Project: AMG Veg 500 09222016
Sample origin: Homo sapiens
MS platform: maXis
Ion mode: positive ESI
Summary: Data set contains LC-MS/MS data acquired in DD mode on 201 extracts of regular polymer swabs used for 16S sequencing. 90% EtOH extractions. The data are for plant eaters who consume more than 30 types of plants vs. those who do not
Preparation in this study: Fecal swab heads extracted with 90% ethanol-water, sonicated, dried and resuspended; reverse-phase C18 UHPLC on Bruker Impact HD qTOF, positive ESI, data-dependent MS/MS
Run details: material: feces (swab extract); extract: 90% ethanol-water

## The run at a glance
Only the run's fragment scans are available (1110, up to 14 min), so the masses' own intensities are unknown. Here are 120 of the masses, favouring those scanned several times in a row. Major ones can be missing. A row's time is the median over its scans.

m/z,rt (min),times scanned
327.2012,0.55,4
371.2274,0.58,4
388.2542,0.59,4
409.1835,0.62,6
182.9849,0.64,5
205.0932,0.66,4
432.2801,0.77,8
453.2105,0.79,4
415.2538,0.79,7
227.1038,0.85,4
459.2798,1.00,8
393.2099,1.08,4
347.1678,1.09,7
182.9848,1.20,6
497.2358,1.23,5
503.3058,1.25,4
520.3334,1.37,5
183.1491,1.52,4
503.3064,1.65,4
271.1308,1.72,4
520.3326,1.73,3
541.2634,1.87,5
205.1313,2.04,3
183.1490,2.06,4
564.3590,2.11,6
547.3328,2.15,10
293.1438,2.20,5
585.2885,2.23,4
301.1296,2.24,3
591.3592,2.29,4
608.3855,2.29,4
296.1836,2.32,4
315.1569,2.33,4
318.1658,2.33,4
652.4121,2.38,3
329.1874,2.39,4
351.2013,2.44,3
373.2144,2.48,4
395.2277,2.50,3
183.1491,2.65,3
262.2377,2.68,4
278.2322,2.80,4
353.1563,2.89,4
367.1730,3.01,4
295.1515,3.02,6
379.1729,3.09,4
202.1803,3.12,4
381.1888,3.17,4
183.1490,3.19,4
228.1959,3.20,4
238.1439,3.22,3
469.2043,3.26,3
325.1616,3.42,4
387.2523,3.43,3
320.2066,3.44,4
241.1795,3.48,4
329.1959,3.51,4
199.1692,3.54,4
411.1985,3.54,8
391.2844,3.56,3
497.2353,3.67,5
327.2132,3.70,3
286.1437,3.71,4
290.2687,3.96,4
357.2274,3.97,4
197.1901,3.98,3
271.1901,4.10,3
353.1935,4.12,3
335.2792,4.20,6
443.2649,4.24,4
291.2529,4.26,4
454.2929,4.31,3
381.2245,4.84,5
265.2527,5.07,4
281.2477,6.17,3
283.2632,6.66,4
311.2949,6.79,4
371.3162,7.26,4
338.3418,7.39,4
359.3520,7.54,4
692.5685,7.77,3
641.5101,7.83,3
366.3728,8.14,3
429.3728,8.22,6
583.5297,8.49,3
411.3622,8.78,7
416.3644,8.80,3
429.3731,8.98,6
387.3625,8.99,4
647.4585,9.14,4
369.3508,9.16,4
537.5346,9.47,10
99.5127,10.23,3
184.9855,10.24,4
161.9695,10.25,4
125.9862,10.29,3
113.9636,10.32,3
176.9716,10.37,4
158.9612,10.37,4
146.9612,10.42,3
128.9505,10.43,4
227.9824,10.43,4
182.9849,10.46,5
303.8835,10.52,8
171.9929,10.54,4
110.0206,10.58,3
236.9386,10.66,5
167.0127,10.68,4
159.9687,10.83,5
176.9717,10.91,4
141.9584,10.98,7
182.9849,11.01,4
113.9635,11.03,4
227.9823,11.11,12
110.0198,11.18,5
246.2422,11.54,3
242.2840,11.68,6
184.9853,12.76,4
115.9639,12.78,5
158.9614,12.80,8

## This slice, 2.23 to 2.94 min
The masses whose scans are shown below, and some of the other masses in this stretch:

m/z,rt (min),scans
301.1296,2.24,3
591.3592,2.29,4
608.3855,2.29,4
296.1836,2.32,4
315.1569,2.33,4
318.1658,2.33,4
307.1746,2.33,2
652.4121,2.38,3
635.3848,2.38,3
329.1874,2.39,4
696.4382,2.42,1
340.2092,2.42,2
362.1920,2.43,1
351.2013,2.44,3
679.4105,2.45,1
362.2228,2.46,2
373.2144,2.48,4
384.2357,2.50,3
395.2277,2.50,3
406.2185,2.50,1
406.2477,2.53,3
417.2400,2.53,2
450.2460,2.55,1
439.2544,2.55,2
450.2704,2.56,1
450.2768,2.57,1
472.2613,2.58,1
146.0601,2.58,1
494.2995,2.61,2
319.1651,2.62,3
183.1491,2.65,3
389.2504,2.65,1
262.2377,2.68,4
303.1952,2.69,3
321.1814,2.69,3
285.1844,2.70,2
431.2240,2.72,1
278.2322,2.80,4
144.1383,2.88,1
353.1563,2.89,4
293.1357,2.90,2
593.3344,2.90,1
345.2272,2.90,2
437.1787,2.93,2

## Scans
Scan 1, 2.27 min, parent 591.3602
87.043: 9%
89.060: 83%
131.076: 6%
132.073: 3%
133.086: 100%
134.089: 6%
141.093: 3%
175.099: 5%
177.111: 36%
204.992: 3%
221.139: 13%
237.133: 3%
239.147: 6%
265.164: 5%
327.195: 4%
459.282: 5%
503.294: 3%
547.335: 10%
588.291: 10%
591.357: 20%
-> Formula C26H54O14, ion [M+H]+. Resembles HO-PEG13-OH (C(O)COCCOCCOCCOCCOCCOCCOCCOCCOCCOCCOCCOCCO) but not peak for peak; possibly an isomer.
Fragment ions: 591.357 C26H55O14+ precursor | 265.164 C12H25O6+ | 221.139 C10H21O5+ | 177.111 C8H17O4+ | 133.086 C6H13O3+ | 89.060 C4H9O2+ | 87.043 C4H7O2+

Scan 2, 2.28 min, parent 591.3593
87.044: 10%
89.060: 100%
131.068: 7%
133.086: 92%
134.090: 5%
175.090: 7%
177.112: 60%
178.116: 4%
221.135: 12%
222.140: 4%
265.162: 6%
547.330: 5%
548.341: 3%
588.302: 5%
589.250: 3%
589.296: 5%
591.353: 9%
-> Level 3: C26H54O14 | [M+H]+ | HO-PEG13-OH or isomer | O(CCOCCO)CCOCCOCCOCCOCCOCCOCCOCCOCCOCCOCCO.
Fragment ions: 591.353 C26H55O14+ precursor | 177.112 C8H17O4+ | 133.086 C6H13O3+ | 89.060 C4H9O2+ | 87.044 C4H7O2+

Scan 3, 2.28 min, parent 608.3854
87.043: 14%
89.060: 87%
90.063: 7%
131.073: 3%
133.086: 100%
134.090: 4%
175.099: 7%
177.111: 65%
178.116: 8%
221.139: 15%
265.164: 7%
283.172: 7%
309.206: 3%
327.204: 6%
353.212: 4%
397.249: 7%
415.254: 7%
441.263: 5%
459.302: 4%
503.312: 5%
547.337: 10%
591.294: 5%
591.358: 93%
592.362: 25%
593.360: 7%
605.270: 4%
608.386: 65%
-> Comes out with scan 1, and the two masses fit one molecule, C26H54O14, as [M+H]+ there and [M+NH4]+ here. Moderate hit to HO-PEG13-OH, OCCOCCOCCOCCOCCOCCOCCOCCOCCOCCOCCOCCOCCO; C26H54O14 as [M+NH4]+. The formula is firmer than the structure.
Fragment ions: 608.386 C26H58NO14+ precursor | 265.164 C12H25O6+ | 221.139 C13H19NO2+• | 177.111 C8H17O4+ | 133.086 C6H13O3+ | 89.060 C4H9O2+ | 87.043 C4H7O2+

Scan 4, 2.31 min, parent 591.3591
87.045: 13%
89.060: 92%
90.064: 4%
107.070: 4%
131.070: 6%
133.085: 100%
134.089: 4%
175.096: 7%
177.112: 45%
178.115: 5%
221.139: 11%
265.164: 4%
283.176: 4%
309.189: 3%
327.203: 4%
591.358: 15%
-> [M+H]+ of HO-PEG13-OH (C26H54O14); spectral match. OCCOCCOCCOCCOCCOCCOCCOCCOCCOCCOCCOCCOCCO Isomers are not excluded.
Fragment ions: 591.358 C26H55O14+ precursor | 265.164 C12H25O6+ | 221.139 C10H21O5+ | 177.112 C8H17O4+ | 175.096 C8H15O4+ | 133.085 C6H13O3+ | 131.070 C6H11O3+ | 89.060 C4H9O2+ | 87.045 C4H7O2+

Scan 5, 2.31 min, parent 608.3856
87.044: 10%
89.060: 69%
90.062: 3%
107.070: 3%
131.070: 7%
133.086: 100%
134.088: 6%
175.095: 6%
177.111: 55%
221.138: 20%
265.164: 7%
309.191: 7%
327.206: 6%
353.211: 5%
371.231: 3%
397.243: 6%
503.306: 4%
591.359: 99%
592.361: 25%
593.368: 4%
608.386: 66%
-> Elutes with scan 4, and together they fit one molecule, C26H54O14, as [M+H]+ there and [M+NH4]+ here. C26H54O14, [M+NH4]+: HO-PEG13-OH or an isomer (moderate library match). C(COCCOCCOCCOCCOCCOCCOCCOCCO)OCCOCCOCCOCCO.
Fragment ions: 608.386 C26H58NO14+ precursor | 309.191 C14H29O7+ | 265.164 C12H25O6+ | 221.138 C10H21O5+ | 177.111 C8H17O4+ | 133.086 C6H13O3+ | 89.060 C4H9O2+ | 87.044 C4H7O2+

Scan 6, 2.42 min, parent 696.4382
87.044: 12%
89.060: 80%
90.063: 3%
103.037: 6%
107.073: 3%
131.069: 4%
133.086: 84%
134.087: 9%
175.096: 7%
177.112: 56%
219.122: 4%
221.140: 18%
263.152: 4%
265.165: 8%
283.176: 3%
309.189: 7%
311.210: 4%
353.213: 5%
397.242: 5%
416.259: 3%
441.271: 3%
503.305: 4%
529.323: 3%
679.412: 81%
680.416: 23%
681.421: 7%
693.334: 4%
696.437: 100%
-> Composition C30H66NO16+; not identified further. Estimated probability 0.99. Likely class: Organooxygen compounds.
Fragment ions: 696.437 C30H66NO16+ precursor | 679.412 C30H63O16+ (NH3 lost) | 503.305 C22H47O12+ | 309.189 C14H29O7+ | 283.176 C12H27O7+ | 265.165 C12H25O6+ | 221.140 C13H19NO2+• | 219.122 C10H19O5+ | 177.112 C8H17O4+ | 175.096 C8H15O4+ | 133.086 C6H13O3+ | 89.060 C4H9O2+ | 87.044 C4H7O2+

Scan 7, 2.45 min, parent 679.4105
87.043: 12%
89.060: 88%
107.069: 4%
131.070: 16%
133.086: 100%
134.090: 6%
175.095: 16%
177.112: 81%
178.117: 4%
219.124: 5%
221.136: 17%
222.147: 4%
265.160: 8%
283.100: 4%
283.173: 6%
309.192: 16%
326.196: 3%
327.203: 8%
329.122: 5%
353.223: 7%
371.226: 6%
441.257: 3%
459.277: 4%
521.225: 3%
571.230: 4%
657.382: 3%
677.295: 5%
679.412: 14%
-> Composition C30H63O16+; not identified further. Estimated probability 0.98. Likely class: Organooxygen compounds.
Fragment ions: 679.412 C30H63O16+ precursor | 371.226 C16H35O9+ | 329.122 C15H21O8+ | 309.192 C14H29O7+ | 177.112 C8H17O4+ | 175.095 C8H15O4+ | 133.086 C6H13O3+ | 131.070 C6H11O3+ | 89.060 C4H9O2+ | 87.043 C4H7O2+

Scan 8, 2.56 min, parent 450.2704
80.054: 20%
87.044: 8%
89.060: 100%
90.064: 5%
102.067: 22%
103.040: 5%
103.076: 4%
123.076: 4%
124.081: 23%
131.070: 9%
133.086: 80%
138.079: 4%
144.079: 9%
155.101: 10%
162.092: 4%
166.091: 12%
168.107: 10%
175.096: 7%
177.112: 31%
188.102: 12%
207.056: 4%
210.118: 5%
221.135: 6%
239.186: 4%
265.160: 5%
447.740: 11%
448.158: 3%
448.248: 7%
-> Ion formula probably C21H40NO9+. Another ion of the same compound would help confirm this. Estimated probability 0.69.
Fragment ions: 177.112 C8H17O4+ | 175.096 C8H15O4+ | 133.086 C6H13O3+ | 131.070 C6H11O3+ | 103.076 C5H11O2+ | 89.060 C4H9O2+ | 87.044 C4H7O2+

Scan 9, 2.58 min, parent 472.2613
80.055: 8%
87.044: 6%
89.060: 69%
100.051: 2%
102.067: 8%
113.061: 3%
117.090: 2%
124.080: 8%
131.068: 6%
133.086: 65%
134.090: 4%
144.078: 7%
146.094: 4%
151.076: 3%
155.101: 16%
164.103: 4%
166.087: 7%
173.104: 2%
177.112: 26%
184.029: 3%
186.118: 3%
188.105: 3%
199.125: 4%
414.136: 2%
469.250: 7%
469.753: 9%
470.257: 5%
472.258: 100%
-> By mass alone: 133.086 C6H13O3+, 89.060 C4H9O2+, 87.044 C4H7O2+. No confident formula. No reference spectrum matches.

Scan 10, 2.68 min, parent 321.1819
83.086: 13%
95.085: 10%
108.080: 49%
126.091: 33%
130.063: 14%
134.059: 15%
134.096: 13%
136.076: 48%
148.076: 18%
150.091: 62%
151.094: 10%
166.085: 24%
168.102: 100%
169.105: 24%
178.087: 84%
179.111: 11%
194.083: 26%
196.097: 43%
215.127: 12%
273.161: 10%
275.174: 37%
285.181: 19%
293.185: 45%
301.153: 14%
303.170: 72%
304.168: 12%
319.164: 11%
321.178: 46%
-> Ion C17H25N2O4+, likely [M+H]+ of C17H24N2O4; structure open. Estimated probability 0.94.
Fragment ions: 321.178 C17H25N2O4+ precursor | 303.170 C17H23N2O3+ (H2O lost) | 293.185 C16H25N2O3+ (CO lost) | 275.174 C16H23N2O2+ (CH2O2 lost) | 215.127 C11H19O4+ | 196.097 C10H14NO3+ | 168.102 C9H14NO2+ | 166.085 C9H12NO2+ | 150.091 C9H12NO+ | 148.076 C9H10NO+ | 134.096 C9H12N+ | 134.059 C8H8NO+ | 126.091 C7H12NO+ | 108.080 C7H10N+ | 95.085 C7H11+ | 83.086 C6H11+

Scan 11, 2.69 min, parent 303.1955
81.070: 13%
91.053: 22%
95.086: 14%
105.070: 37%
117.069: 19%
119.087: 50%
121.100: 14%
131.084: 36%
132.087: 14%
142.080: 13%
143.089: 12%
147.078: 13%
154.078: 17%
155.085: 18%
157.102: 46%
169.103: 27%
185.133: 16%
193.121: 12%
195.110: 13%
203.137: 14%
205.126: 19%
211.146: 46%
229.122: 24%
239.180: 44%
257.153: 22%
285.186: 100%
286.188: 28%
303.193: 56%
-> Composition C19H27O3+; not identified further. Estimated probability 1.00.
Possible structures for C19H26O3 [M+H]+ (probability): 0.12 CC12CCC3C(C(=O)C=C4CCCCC43CO)C1CCC2=O | 0.10 19-hydroxyandrost-4-ene-3,17-dione, CC12CCC3C(CCC4=CC(=O)CCC43CO)C1CCC2=O | 0.04 formestane, CC12CCC3C(CCC4=C(O)C(=O)CCC43C)C1CCC2=O | 0.74 none of these
Fragment ions: 303.193 C19H27O3+ precursor | 285.186 C19H25O2+ (H2O lost) | 257.153 C17H21O2+ (C2H6O lost) | 229.122 C15H17O2+ (C4H10O lost) | 193.121 C12H17O2+ | 185.133 C14H17+ | 157.102 C12H13+ | 155.085 C12H11+ | 154.078 C12H10+• | 121.100 C9H13+ | 117.069 C9H9+ | 105.070 C8H9+ | 95.086 C7H11+ | 91.053 C7H7+ | 81.070 C6H9+

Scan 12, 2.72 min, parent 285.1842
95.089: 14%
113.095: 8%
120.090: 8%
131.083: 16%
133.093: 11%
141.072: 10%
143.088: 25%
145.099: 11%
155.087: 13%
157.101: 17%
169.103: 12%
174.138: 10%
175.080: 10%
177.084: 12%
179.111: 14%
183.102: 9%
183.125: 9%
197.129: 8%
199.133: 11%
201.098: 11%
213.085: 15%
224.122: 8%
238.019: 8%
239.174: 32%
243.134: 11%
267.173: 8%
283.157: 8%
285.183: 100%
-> Ion formula probably C19H25O2+. Some main peaks are unassigned, so the spectrum may be mixed.

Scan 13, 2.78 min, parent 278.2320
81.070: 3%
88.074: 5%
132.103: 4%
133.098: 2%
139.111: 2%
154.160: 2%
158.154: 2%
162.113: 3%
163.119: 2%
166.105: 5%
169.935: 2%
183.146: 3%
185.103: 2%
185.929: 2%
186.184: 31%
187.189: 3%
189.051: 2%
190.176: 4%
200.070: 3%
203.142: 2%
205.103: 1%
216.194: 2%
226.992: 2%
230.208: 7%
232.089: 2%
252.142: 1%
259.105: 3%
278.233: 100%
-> Ion formula probably C14H32NO4+. A better scan would help confirm this.

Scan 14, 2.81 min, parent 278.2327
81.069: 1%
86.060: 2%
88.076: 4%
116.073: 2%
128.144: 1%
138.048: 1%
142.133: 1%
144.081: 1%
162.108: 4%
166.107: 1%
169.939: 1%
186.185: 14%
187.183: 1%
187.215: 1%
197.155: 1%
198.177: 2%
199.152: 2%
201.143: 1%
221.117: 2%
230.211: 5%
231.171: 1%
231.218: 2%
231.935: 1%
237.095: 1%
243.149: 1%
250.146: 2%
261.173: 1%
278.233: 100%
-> Ion formula probably C14H32NO4+. A better scan would help confirm this. Estimated probability 0.79.
Fragment ions: 278.233 C14H32NO4+ precursor | 230.211 C13H28NO2+ (CH4O2 lost) | 186.185 C11H24NO+ (C3H8O3 lost) | 166.107 C6H16NO4+ | 128.144 C8H18N+ | 88.076 C4H10NO+ | 86.060 C4H8NO+ | 81.069 C6H9+

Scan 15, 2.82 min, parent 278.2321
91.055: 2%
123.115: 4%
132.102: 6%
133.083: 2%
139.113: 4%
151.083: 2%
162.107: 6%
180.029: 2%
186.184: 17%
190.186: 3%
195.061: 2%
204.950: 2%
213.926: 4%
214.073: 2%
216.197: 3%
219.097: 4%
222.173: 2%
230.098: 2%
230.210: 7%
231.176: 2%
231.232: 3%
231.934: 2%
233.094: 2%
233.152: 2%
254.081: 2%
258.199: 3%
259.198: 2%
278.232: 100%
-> Ion formula probably C14H32NO4+.

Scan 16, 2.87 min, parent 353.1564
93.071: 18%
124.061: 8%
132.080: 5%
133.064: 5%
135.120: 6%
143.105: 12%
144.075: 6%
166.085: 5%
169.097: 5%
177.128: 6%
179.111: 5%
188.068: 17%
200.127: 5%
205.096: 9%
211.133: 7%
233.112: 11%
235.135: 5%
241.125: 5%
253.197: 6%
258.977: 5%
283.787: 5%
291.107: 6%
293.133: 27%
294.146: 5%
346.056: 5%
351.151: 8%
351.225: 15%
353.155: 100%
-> Ion formula probably C16H26NaO7+. A better scan would help confirm this.

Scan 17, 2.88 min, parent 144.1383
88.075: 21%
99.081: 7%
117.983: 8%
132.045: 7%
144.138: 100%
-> Ion C8H18NO+, likely [M+H]+ of C8H17NO; structure open. Estimated probability 0.90.
Fragment ions: 144.138 C8H18NO+ precursor | 99.081 C6H11O+ (C2H7N lost) | 88.075 C4H10NO+ (C4H8 lost)

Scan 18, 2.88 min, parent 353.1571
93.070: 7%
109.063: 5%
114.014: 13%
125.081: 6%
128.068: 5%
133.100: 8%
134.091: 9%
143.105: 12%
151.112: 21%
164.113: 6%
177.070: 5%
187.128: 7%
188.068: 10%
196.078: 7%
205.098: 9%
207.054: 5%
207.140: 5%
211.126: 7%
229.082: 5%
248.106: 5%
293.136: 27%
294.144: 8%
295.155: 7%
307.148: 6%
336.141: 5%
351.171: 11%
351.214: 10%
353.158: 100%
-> Ion formula probably C16H26NaO7+.

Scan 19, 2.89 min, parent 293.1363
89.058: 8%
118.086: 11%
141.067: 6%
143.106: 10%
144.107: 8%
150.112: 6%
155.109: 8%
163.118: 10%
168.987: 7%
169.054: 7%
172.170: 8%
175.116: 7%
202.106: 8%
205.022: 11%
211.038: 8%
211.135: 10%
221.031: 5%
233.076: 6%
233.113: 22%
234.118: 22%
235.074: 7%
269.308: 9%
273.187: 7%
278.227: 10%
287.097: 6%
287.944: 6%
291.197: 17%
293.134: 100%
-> Ion formula probably C14H22NaO5+. A better scan would help confirm this.

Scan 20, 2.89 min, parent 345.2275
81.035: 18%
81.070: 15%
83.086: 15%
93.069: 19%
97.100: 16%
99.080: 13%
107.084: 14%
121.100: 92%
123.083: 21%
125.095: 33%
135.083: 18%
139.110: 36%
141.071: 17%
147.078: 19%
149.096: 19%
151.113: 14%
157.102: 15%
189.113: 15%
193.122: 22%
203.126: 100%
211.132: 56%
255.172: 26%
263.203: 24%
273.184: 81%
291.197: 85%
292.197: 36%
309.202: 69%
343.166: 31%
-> Ion formula probably C18H33O6+. A better scan would help confirm this.

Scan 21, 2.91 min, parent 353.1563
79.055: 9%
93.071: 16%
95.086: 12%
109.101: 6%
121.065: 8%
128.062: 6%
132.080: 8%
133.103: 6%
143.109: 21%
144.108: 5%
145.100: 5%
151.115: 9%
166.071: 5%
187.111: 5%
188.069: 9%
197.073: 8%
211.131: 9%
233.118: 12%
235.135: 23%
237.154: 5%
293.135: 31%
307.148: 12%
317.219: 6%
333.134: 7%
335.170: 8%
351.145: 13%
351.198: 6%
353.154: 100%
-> Neutral losses: C2H4O2 to 293.135. By mass alone: 132.080 C9H10N+, 121.065 C8H9O+, 109.101 C8H13+, 95.086 C7H11+, 93.071 C7H9+. No confident formula. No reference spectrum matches.

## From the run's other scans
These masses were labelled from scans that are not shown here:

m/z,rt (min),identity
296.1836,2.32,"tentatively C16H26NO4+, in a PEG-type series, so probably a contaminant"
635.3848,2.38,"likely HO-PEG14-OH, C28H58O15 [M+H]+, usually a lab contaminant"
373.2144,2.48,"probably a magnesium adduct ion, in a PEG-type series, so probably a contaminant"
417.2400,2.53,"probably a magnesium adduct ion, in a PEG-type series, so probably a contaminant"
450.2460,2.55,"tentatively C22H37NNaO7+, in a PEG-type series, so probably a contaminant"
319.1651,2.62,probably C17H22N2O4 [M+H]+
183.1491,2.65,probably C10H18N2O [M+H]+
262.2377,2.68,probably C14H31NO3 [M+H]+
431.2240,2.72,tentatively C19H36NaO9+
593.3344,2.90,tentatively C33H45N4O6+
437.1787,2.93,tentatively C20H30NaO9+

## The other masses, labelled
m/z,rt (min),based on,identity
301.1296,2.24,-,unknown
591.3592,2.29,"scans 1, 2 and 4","putatively HO-PEG13-OH, C26H54O14 [M+H]+, usually a lab contaminant"
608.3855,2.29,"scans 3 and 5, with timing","probably [M+NH4]+ of the molecule that gives 591.3592 (putatively HO-PEG13-OH), usually a lab contaminant"
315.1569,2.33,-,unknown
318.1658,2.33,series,"likely a PEG-type polymer or detergent, in a series with steps of C2H4O"
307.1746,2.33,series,"likely a PEG-type polymer or detergent, in a series with steps of C2H4O"
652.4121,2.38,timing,"probably [M+NH4]+ of the molecule that gives 635.3848 (likely HO-PEG14-OH), usually a lab contaminant"
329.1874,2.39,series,"likely a PEG-type polymer or detergent, in a series with steps of C2H4O"
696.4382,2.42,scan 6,"C30H66NO16+, in a PEG-type series, so probably a contaminant"
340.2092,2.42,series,"likely a PEG-type polymer or detergent, in a series with steps of C2H4O"
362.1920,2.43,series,"likely a PEG-type polymer or detergent, in a series with steps of C2H4O"
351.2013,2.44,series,"likely a PEG-type polymer or detergent, in a series with steps of C2H4O"
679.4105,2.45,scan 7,"C30H63O16+, in a PEG-type series, so probably a contaminant"
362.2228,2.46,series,"likely a PEG-type polymer or detergent, in a series with steps of C2H4O"
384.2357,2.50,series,"likely a PEG-type polymer or detergent, in a series with steps of C2H4O"
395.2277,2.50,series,"likely a PEG-type polymer or detergent, in a series with steps of C2H4O"
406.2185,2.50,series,"likely a PEG-type polymer or detergent, in a series with steps of C2H4O"
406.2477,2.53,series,"likely a PEG-type polymer or detergent, in a series with steps of C2H4O"
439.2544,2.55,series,"likely a PEG-type polymer or detergent, in a series with steps of C2H4O"
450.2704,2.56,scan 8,"tentatively C21H40NO9+, in a PEG-type series, so probably a contaminant"
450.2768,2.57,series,"likely a PEG-type polymer or detergent, in a series with steps of C2H4O"
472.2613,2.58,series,"likely a PEG-type polymer or detergent, in a series with steps of C2H4O"
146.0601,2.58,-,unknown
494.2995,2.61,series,"likely a PEG-type polymer or detergent, in a series with steps of C2H4O"
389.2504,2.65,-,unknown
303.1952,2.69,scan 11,C19H27O3+
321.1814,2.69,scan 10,probably C17H24N2O4 [M+H]+
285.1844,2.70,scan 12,tentatively C19H25O2+ (the spectrum may be mixed)
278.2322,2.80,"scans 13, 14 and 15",tentatively C14H32NO4+
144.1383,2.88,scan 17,probably C8H17NO [M+H]+
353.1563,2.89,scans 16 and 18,tentatively C16H26NaO7+
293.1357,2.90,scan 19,tentatively C14H22NaO5+
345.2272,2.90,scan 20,tentatively C18H33O6+

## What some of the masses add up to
- At 2.29 min, 2 masses probably come from one molecule, putatively HO-PEG13-OH (C26H54O14), usually a lab contaminant: 591.3592 [M+H]+ and 608.3855 [M+NH4]+.
- At 2.38 min, 2 masses probably come from one molecule, likely HO-PEG14-OH (C28H58O15), usually a lab contaminant: 635.3848 [M+H]+ and 652.4121 [M+NH4]+.